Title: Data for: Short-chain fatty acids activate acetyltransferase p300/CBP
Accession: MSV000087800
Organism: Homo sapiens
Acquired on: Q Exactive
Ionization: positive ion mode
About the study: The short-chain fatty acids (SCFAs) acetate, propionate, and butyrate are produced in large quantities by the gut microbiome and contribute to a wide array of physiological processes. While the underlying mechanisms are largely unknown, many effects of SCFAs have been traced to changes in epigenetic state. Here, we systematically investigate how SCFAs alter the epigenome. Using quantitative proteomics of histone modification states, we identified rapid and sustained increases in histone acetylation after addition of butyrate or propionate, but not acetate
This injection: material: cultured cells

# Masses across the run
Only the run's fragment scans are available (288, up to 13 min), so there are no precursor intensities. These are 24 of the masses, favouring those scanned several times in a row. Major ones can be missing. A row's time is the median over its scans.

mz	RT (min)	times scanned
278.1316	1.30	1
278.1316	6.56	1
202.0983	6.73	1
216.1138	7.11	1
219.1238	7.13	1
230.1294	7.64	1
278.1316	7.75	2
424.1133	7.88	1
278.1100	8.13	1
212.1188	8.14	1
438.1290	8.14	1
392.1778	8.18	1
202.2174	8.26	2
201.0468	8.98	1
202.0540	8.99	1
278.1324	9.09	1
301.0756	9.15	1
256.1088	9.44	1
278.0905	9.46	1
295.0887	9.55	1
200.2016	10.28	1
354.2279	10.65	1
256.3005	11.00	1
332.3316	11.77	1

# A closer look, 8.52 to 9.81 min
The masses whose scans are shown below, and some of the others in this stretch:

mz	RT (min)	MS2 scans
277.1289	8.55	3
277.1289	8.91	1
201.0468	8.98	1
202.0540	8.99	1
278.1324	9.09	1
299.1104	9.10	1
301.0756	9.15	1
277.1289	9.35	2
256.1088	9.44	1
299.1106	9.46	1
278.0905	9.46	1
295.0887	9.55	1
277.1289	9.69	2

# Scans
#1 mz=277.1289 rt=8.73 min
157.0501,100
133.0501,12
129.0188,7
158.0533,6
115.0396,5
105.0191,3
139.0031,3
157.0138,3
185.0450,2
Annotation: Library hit: Triethyl citrate; C12H20O7; [M+H]+; C(C(=O)OCC)C(O)(CC(=O)OCC)C(=O)OCC. (Carboxylic acids and derivatives).
Fragment ions:
- 115.0396 = C5H7O3+ (C7H14O4 lost)
- 105.0191 = C3H5O4+ (C9H16O3 lost)

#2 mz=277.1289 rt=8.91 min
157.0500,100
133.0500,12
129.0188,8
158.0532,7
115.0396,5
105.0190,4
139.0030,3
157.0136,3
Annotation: Triethyl citrate, C12H20O7, [M+H]+, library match (level 2). SMILES O(CC)C(=O)CC(O)(CC(=O)OCC)C(=O)OCC. (Organic acids and derivatives > Carboxylic acids and derivatives).
Fragment ions:
- 115.0396 = C5H7O3+ (C7H14O4 lost)
- 105.0190 = C3H5O4+ (C9H16O3 lost)

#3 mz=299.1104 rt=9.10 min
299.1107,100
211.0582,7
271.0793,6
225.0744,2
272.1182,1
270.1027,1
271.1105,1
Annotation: C12H20O7, seen as [M+Na]+; assigned to Triethyl citrate, CCOC(=O)CC(O)(CC(=O)OCC)C(=O)OCC. Confidence 0.91. Class: Carboxylic acids and derivatives.
Fragment ions:
- 299.1107 = C12H20NaO7+ (precursor)
- 271.0793 = C10H16NaO7+ (C2H4 lost)
- 225.0744 = C9H14NaO5+ (C3H6O2 lost)
- 211.0582 = C8H12NaO5+ (C4H8O2 lost)
Possible structures for C12H20O7 [M+Na]+ (probability):
- Triethyl citrate, CCOC(=O)CC(O)(CC(=O)OCC)C(=O)OCC 0.91
- something else 0.09

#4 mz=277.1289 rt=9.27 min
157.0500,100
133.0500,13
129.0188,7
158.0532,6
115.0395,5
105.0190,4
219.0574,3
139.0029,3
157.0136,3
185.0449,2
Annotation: Level 2: Triethyl citrate | C12H20O7 | [M+H]+ | CCOC(=O)CC(O)(CC(=O)OCC)C(=O)OCC. Compound class: Carboxylic acids and derivatives.
Fragment ions:
- 115.0395 = C5H7O3+ (C7H14O4 lost)
- 105.0190 = C3H5O4+ (C9H16O3 lost)

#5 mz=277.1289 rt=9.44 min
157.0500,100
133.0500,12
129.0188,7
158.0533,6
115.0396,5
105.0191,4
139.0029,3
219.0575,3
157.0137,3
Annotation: [M+H]+ of Triethyl citrate (C12H20O7); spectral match. C(O)(CC(=O)OCC)(CC(=O)OCC)C(=O)OCC. (Organic acids and derivatives / Carboxylic acids and derivatives).
Fragment ions:
- 115.0396 = C5H7O3+ (C7H14O4 lost)
- 105.0191 = C3H5O4+ (C9H16O3 lost)

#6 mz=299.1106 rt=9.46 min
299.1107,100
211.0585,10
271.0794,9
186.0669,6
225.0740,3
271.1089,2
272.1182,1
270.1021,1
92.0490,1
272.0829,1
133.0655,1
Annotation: [M+Na]+ of C12H20O7: Triethyl citrate, CCOC(=O)CC(O)(CC(=O)OCC)C(=O)OCC, or an isomer much like it. Confidence 0.92. Class: Carboxylic acids and derivatives.
Fragment ions:
- 299.1107 = C12H20NaO7+ (precursor)
- 271.0794 = C10H16NaO7+ (C2H4 lost)
- 225.0740 = C9H14NaO5+ (C3H6O2 lost)
- 211.0585 = C8H12NaO5+ (C4H8O2 lost)
- 133.0655 = C9H9O+
Possible structures for C12H20O7 [M+Na]+ (probability):
- Triethyl citrate, CCOC(=O)CC(O)(CC(=O)OCC)C(=O)OCC 0.43
- something else 0.57

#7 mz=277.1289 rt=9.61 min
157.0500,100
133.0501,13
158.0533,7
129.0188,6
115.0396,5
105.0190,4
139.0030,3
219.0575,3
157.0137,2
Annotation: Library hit: Triethyl citrate; C12H20O7; [M+H]+; CCOC(=O)CC(O)(CC(=O)OCC)C(=O)OCC. Belongs to Organic acids and derivatives > Carboxylic acids and derivatives.
Fragment ions:
- 115.0396 = C5H7O3+ (C7H14O4 lost)
- 105.0190 = C3H5O4+ (C9H16O3 lost)

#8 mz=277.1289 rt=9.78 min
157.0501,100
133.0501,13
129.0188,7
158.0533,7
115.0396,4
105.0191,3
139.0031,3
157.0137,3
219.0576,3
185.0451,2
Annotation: C12H20O7, seen as [M+H]+. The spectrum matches Triethyl citrate, CCOC(=O)CC(O)(CC(=O)OCC)C(=O)OCC (MSI level 2). (Organic acids and derivatives / Carboxylic acids and derivatives).
Fragment ions:
- 115.0396 = C5H7O3+ (C7H14O4 lost)
- 105.0191 = C3H5O4+ (C9H16O3 lost)

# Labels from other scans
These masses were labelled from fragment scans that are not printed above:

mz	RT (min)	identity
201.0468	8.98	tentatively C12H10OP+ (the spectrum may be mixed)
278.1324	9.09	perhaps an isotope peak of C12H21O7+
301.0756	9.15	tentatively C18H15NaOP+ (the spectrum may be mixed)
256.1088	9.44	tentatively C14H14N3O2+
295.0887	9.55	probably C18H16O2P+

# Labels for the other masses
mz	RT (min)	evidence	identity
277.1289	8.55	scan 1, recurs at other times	putatively Triethyl citrate, C12H20O7 [M+H]+, usually a lab contaminant (perhaps background, or a peak's tail)
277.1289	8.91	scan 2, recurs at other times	putatively Triethyl citrate, C12H20O7 [M+H]+, usually a lab contaminant (perhaps background, or a peak's tail)
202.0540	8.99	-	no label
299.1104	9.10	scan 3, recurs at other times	Triethyl citrate, C12H20O7 [M+Na]+, usually a lab contaminant (perhaps background, or a peak's tail)
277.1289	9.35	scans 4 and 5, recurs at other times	putatively Triethyl citrate, C12H20O7 [M+H]+, usually a lab contaminant (perhaps background, or a peak's tail)
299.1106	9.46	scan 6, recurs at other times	Triethyl citrate or an isomer, C12H20O7 [M+Na]+, usually a lab contaminant (perhaps background, or a peak's tail)
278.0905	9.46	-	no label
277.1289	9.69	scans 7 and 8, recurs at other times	putatively Triethyl citrate, C12H20O7 [M+H]+, usually a lab contaminant (perhaps background, or a peak's tail)